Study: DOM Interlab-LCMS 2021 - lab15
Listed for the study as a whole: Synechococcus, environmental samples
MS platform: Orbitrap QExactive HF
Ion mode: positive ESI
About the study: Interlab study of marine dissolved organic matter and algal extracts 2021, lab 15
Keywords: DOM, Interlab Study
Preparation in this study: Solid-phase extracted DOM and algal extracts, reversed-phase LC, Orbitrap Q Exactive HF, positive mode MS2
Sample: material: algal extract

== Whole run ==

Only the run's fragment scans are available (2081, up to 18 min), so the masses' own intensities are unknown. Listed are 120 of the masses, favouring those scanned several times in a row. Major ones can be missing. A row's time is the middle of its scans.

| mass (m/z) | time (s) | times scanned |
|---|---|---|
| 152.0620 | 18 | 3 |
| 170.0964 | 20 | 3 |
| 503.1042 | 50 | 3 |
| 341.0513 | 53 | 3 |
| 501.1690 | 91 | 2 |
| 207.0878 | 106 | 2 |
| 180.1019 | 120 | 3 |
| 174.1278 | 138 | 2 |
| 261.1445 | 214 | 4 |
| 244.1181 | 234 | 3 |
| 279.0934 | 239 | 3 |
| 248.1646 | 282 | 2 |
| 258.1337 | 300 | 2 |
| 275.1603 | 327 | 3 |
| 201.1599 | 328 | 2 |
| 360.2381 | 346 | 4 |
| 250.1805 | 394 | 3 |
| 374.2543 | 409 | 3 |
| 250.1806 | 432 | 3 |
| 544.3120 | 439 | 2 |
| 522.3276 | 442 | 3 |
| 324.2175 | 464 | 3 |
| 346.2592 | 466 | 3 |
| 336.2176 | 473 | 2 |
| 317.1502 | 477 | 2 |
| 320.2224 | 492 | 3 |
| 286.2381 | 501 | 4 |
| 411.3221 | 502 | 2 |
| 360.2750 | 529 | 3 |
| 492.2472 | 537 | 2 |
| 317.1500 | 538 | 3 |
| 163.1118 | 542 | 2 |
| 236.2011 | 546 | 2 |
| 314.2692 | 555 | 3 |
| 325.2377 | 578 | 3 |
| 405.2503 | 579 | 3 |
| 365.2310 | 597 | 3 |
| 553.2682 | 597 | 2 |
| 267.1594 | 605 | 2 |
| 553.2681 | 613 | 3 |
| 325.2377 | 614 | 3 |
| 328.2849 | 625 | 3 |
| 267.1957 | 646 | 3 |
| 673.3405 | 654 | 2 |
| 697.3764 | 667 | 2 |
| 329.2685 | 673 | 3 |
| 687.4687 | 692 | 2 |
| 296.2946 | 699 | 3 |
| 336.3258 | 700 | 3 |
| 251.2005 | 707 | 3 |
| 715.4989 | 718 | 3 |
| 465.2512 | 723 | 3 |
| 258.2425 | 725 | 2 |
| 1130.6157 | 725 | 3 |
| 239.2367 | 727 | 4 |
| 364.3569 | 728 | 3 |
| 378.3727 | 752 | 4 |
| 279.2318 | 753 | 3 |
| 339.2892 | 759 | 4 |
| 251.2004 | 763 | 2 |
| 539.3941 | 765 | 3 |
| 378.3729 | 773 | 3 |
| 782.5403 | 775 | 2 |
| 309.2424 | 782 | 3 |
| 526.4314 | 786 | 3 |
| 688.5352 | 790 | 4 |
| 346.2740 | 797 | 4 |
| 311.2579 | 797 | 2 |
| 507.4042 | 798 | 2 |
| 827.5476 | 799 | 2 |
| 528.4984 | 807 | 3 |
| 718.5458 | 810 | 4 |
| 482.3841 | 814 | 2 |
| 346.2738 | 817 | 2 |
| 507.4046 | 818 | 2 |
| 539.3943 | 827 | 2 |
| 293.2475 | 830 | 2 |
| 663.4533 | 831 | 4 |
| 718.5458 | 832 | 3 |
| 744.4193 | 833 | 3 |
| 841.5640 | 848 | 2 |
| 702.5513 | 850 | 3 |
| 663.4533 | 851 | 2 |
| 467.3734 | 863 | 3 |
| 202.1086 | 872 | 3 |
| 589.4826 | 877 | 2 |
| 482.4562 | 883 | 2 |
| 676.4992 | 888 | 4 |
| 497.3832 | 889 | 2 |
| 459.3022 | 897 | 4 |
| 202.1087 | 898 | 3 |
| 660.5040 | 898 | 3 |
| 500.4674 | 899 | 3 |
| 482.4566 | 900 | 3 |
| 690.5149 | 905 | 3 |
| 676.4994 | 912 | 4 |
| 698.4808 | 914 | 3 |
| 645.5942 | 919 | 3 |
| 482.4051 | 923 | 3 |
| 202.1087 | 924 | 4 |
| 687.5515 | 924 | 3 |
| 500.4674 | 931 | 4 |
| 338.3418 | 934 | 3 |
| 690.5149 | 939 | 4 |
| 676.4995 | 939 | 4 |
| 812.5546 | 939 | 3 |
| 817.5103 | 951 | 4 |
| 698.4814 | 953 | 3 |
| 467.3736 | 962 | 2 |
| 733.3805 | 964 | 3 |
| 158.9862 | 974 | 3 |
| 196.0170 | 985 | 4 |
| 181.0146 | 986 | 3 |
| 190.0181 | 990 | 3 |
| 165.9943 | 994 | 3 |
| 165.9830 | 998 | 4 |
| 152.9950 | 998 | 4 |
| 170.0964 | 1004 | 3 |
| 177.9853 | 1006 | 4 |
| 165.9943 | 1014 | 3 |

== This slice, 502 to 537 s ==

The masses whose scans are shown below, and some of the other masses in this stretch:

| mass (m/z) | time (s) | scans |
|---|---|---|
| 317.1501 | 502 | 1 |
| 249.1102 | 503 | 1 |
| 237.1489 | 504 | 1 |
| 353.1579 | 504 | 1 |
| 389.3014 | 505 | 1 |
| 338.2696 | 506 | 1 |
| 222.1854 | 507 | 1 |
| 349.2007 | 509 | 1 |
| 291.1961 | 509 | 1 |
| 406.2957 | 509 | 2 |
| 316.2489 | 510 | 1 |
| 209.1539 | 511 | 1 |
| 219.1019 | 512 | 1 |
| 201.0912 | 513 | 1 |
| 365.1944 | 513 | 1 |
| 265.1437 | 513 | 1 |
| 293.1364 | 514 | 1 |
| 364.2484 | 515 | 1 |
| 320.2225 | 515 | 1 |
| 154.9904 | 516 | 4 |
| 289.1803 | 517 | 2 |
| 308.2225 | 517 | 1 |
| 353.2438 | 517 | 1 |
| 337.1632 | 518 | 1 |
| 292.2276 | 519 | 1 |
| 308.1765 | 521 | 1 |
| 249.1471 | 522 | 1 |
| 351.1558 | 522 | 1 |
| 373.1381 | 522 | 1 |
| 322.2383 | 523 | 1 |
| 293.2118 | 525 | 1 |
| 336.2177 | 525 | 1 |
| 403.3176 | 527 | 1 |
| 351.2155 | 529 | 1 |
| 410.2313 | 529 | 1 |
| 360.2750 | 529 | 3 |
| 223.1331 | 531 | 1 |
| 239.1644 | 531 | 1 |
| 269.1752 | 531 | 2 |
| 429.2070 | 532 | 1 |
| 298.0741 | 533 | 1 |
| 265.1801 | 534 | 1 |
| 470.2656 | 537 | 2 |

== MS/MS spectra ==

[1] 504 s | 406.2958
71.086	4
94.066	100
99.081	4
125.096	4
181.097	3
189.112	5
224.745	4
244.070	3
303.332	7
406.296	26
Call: Ion formula probably C24H40NO4+. (p = 0.80).
Assigned peaks:
406.296 precursor
189.112 C9H17O4+
125.096 C8H13O+
94.066 C6H8N+

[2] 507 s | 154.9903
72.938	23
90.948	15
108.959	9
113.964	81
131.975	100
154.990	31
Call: Reads as inorganic or metal-containing ion. (p = 0.80)

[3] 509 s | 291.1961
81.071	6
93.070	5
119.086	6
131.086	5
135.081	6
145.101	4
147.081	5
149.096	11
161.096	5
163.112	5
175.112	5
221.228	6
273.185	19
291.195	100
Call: Ion formula probably C18H27O3+. This scan alone may not settle the call. (p = 0.89).
Assigned peaks:
291.195 precursor
273.185 C18H25O2+ (H2O lost)
175.112 C12H15O+
163.112 C11H15O+
161.096 C11H13O+
149.096 C10H13O+
147.081 C10H11O+
145.101 C11H13+
135.081 C9H11O+
131.086 C10H11+
119.086 C9H11+
93.070 C7H9+
81.071 C6H9+

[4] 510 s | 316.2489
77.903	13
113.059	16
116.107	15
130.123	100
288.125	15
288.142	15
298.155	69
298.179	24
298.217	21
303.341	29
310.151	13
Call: Fragments with one fitting formula: 130.123 C7H16NO+, 116.107 C6H14NO+.

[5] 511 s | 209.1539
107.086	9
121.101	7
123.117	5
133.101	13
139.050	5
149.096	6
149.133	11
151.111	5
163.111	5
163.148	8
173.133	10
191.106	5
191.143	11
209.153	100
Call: Ion C13H21O2+, likely [M+H]+ of C13H20O2; structure open. (p = 0.92).
Chance of each structure for C13H20O2 [M+H]+:
CC(=O)C=CC12OC1(C)CCCC2(C)C 40%
not listed 60%
Assigned peaks:
209.153 precursor
191.143 C13H19O+ (H2O lost)
173.133 C13H17+ (2 H2O lost)
163.148 C12H19+ (CH2O2 lost)
151.111 C10H15O+ (C3H6O lost)
149.133 C11H17+ (C2H4O2 lost)
149.096 C10H13O+ (C3H8O lost)
133.101 C10H13+ (C3H8O2 lost)
123.117 C9H15+ (C4H6O2 lost)
121.101 C9H13+ (C4H8O2 lost)
107.086 C8H11+

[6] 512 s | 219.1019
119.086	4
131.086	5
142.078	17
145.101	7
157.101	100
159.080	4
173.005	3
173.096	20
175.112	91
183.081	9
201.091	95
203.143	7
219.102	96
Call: The ion is C13H15O3+. (p = 1.00).
Assigned peaks:
219.102 precursor
201.091 C13H13O2+ (H2O lost)
183.081 C13H11O+ (2 H2O lost)
175.112 C12H15O+ (CO2 lost)
173.096 C12H13O+ (CH2O2 lost)
159.080 C11H11O+ (C2H4O2 lost)
157.101 C12H13+ (CH2O3 lost)
145.101 C11H13+ (C2H2O3 lost)
142.078 C11H10+•
131.086 C10H11+ (C3H4O3 lost)

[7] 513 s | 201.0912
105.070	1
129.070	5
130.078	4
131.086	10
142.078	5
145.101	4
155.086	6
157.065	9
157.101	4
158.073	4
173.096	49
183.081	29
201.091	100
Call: The ion is C13H13O2+. (p = 1.00).
Assigned peaks:
201.091 precursor
183.081 C13H11O+ (H2O lost)
173.096 C12H13O+ (CO lost)
157.101 C12H13+ (CO2 lost)
157.065 C11H9O+ (C2H4O lost)
155.086 C12H11+ (CH2O2 lost)
145.101 C11H13+ (C2O2 lost)
131.086 C10H11+ (C3H2O2 lost)
129.070 C10H9+ (C3H4O2 lost)

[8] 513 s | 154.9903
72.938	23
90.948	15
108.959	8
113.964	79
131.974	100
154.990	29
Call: Reads as inorganic or metal-containing ion. (p = 0.80)

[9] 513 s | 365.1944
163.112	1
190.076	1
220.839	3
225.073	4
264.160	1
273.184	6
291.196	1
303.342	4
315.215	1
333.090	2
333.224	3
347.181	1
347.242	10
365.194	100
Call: Neutral losses: C2H2O3 to 291.196. Fragments with one fitting formula: 163.112 C11H15O+.

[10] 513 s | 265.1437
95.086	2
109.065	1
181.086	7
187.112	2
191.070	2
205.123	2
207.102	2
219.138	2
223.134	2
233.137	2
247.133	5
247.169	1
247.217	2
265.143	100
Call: Ion C15H21O4+, likely [M+H]+ of C15H20O4; structure open. (p = 0.85).
Chance of each structure for C15H20O4 [M+H]+:
Hulupinic acid, CC(C)=CCC1(CC=C(C)C)C(=O)C(O)=C(O)C1=O 46%
CC(C)=CCC1=C(O)C(=O)C(C(=O)CC(C)C)=C1O 4%
not listed 50%
Assigned peaks:
265.143 precursor
247.133 C15H19O3+ (H2O lost)
223.134 C13H19O3+ (C2H2O lost)
219.138 C14H19O2+ (CH2O2 lost)
207.102 C12H15O3+ (C3H6O lost)
205.123 C13H17O2+ (C2H4O2 lost)
191.070 C11H11O3+ (C4H10O lost)
187.112 C13H15O+ (C2H6O3 lost)
181.086 C10H13O3+ (C5H8O lost)
109.065 C7H9O+
95.086 C7H11+

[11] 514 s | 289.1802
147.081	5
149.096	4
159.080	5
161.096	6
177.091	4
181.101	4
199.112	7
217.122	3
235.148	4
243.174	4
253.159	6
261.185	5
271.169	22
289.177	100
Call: Neutral losses: 2 H2O to 253.159, CH2O2 to 243.174, 3 H2O to 235.148. Fragments with one fitting formula: 159.080 C11H11O+, 149.096 C10H13O+.

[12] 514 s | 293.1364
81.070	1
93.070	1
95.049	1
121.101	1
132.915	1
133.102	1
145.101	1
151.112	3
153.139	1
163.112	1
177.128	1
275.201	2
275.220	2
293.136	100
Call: Fragments with one fitting formula: 163.112 C11H15O+, 153.139 C9H17N2+, 151.112 C10H15O+, 145.101 C11H13+, 133.102 C10H13+, 121.101 C9H13+, 95.049 C6H7O+, 93.070 C7H9+, 81.070 C6H9+.

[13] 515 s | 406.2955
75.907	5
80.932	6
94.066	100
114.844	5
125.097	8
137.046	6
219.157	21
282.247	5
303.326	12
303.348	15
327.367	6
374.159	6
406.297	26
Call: Ion formula probably C24H40NO4+. This scan alone may not settle the call. (p = 0.78).
Assigned peaks:
406.297 precursor
125.097 C8H13O+
94.066 C6H8N+

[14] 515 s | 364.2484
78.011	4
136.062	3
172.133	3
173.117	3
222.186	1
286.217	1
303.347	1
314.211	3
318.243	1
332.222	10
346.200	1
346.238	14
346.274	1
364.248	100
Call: Ion C21H34NO4+, likely [M+H]+ of C21H33NO4; structure open. (p = 0.74).
Assigned peaks:
364.248 precursor
346.238 C21H32NO3+ (H2O lost)
332.222 C20H30NO3+ (CH4O lost)
318.243 C20H32NO2+ (CH2O2 lost)
286.217 C19H28NO+ (C2H6O3 lost)
222.186 C14H24NO+
173.117 C9H17O3+
172.133 C9H18NO2+
136.062 C4H10NO4+

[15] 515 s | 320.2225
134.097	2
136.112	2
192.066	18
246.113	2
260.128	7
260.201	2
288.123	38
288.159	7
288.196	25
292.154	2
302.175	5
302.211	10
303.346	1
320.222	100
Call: Neutral losses: H2O to 302.211. Fragments with one fitting formula: 134.097 C9H12N+.

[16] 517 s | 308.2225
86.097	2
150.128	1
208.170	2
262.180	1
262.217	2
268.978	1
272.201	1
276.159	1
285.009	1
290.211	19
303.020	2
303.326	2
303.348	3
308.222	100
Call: Ion C18H30NO3+, likely [M+H]+ of C18H29NO3; structure open. (p = 0.81).
Chance of each structure for C18H29NO3 [M+H]+:
O=C(O)CC1(CN2CC3(CCCCC3)CC2=O)CCCCC1 38%
1-hydroxy-12-(5-hydroxy-6-methylpyridin-2-yl)dodecan-6-one, Cc1nc(CCCCCCC(=O)CCCCCO)ccc1O 5%
not listed 57%
Assigned peaks:
308.222 precursor
290.211 C18H28NO2+ (H2O lost)
272.201 C18H26NO+ (2 H2O lost)
262.217 C17H28NO+ (CH2O2 lost)
262.180 C16H24NO2+ (C2H6O lost)
208.170 C13H22NO+
150.128 C10H16N+
86.097 C5H12N+

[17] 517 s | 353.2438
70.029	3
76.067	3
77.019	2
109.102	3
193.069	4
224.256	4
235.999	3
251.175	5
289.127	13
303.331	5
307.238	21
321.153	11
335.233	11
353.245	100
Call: Ion formula probably C19H33N2O4+.

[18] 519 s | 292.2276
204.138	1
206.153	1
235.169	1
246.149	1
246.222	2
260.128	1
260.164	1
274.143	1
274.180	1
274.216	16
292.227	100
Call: The ion is C18H30NO2+. (p = 0.92).
Assigned peaks:
292.227 precursor
274.216 C18H28NO+ (H2O lost)
246.222 C17H28N+ (CH2O2 lost)

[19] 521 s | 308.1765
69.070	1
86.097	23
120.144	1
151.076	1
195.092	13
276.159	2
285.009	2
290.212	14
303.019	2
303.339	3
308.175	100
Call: Fragments with one fitting formula: 86.097 C5H12N+, 69.070 C5H9+.

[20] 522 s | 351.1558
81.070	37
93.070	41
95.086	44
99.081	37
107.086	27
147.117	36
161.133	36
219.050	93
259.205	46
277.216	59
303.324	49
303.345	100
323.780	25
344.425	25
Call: Fragments with one fitting formula: 161.133 C12H17+, 147.117 C11H15+, 107.086 C8H11+, 99.081 C6H11O+, 95.086 C7H11+, 93.070 C7H9+, 81.070 C6H9+.

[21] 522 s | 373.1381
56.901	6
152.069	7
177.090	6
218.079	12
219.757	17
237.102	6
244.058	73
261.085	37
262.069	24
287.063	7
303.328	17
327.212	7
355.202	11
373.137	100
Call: Ion formula probably C17H22N2NaO6+. (p = 0.51).
Assigned peaks:
373.137 precursor
262.069 C11H13NNaO5+
261.085 C11H14N2NaO4+
244.058 C11H11NNaO4+
237.102 C15H13N2O+
218.079 C10H13NNaO3+
152.069 C6H11NNaO2+

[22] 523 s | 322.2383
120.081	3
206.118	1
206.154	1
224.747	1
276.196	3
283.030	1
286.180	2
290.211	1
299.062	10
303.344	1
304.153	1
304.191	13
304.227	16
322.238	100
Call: Neutral losses: C2H6O to 276.196. Fragments with one fitting formula: 120.081 C8H10N+.

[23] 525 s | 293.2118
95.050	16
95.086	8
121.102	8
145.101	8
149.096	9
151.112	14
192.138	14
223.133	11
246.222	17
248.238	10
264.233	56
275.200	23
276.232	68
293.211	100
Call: Fragments with one fitting formula: 151.112 C10H15O+, 149.096 C10H13O+, 145.101 C11H13+, 121.102 C9H13+, 95.086 C7H11+, 95.050 C6H7O+.

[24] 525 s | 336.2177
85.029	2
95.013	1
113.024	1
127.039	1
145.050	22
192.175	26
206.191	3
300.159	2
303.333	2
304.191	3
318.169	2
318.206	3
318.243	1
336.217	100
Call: Ion formula probably C19H30NO4+. (p = 0.65).
Assigned peaks:
336.217 precursor
318.206 C19H28NO3+ (H2O lost)
304.191 C18H26NO3+ (CH4O lost)
206.191 C14H24N+
192.175 C13H22N+
145.050 C6H9O4+
113.024 C5H5O3+
95.013 C5H3O2+
85.029 C4H5O2+

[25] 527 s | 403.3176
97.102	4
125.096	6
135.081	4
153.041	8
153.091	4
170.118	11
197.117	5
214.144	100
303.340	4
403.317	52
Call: Fragments with one fitting formula: 170.118 C9H16NO2+, 125.096 C8H13O+.

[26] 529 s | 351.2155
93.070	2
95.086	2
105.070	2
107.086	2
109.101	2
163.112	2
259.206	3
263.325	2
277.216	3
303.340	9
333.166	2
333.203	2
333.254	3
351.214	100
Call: Neutral losses: C2H2O3 to 277.216. Fragments with one fitting formula: 163.112 C11H15O+, 109.101 C8H13+, 107.086 C8H11+, 105.070 C8H9+, 95.086 C7H11+, 93.070 C7H9+.

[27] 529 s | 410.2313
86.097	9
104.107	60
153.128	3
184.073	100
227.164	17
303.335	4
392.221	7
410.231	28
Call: Level 3: LPC 10:1 | C18H36NO7P | [M+H]+.
Assigned peaks:
410.231 precursor
392.221 C18H35NO6P+ (H2O lost)
227.164 C13H23O3+
184.073 C5H15NO4P+
104.107 C5H14NO+
86.097 C5H12N+

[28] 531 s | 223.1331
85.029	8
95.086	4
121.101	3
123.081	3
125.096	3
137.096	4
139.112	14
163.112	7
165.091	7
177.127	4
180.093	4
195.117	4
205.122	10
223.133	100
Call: The ion is C13H19O3+. (p = 1.00).
Assigned peaks:
223.133 precursor
205.122 C13H17O2+ (H2O lost)
177.127 C12H17O+ (CH2O2 lost)
165.091 C10H13O2+ (C3H6O lost)
163.112 C11H15O+ (C2H4O2 lost)
139.112 C9H15O+ (C4H4O2 lost)
137.096 C9H13O+ (C4H6O2 lost)
125.096 C8H13O+ (C5H6O2 lost)
123.081 C8H11O+
121.101 C9H13+
95.086 C7H11+
85.029 C4H5O2+

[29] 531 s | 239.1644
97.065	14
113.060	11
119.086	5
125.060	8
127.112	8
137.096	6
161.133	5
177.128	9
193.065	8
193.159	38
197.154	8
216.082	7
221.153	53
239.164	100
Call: The ion is C14H23O3+. (p = 1.00).
Chance of each structure for C14H22O3 [M+H]+:
3,4-Dimethyl-5-pentyl-2-furanpropanoic acid, CCCCCc1oc(CCC(=O)O)c(C)c1C 6%
not listed 94%
Assigned peaks:
239.164 precursor
221.153 C14H21O2+ (H2O lost)
197.154 C12H21O2+ (C2H2O lost)
193.159 C13H21O+ (CH2O2 lost)
177.128 C12H17O+ (C2H6O2 lost)
161.133 C12H17+ (C2H6O3 lost)
137.096 C9H13O+
127.112 C8H15O+
125.060 C7H9O2+
119.086 C9H11+
113.060 C6H9O2+
97.065 C6H9O+

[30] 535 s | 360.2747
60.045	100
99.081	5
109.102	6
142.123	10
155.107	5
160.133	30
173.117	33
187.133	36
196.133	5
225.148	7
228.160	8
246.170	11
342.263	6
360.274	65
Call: Ion C19H38NO5+, likely [M+H]+ of C19H37NO5; structure open. (p = 0.85).
Assigned peaks:
360.274 precursor
246.170 C12H24NO4+
228.160 C12H22NO3+
196.133 C11H18NO2+
187.133 C10H19O3+
173.117 C9H17O3+
160.133 C8H18NO2+
155.107 C9H15O2+
142.123 C8H16NO+
109.102 C8H13+
99.081 C6H11O+
60.045 C2H6NO+

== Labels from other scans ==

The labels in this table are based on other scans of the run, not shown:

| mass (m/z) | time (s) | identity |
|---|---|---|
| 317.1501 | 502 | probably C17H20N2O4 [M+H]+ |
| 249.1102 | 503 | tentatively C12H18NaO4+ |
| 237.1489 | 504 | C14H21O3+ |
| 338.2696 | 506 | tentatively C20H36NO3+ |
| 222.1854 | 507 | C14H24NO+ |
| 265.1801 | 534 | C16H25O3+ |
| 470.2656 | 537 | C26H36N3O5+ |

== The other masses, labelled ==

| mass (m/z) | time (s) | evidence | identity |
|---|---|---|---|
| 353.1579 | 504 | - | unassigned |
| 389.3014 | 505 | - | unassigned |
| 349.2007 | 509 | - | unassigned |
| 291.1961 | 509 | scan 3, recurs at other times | tentatively C18H27O3+ (perhaps background, or a peak's tail) |
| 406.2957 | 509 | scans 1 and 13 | tentatively C24H40NO4+ |
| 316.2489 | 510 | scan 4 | unassigned |
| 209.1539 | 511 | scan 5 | probably C13H20O2 [M+H]+ |
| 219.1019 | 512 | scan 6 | C13H15O3+ |
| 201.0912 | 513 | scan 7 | C13H13O2+ |
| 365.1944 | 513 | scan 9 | unassigned |
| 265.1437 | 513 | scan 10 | probably C15H20O4 [M+H]+ |
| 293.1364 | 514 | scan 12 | unassigned |
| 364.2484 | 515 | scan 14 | probably C21H33NO4 [M+H]+ |
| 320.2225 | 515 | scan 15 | unassigned |
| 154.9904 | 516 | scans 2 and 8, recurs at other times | probably an inorganic or metal-containing ion (perhaps background, or a peak's tail) |
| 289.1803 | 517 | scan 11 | unassigned |
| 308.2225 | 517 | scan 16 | probably C18H29NO3 [M+H]+ |
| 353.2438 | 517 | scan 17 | tentatively C19H33N2O4+ |
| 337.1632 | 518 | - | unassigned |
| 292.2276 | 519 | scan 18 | C18H30NO2+ |
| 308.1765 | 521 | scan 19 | unassigned |
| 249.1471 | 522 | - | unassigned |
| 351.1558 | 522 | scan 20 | unassigned |
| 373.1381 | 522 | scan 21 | tentatively C17H22N2NaO6+ |
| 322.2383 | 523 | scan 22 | unassigned |
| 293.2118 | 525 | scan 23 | unassigned |
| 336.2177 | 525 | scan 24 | tentatively C19H30NO4+ |
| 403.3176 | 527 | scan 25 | unassigned |
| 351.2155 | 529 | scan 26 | unassigned |
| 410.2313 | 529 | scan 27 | LPC 10:1, C18H36NO7P [M+H]+ |
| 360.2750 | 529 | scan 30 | probably C19H37NO5 [M+H]+ |
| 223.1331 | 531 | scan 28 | C13H19O3+ |
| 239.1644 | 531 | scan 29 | C14H23O3+ |
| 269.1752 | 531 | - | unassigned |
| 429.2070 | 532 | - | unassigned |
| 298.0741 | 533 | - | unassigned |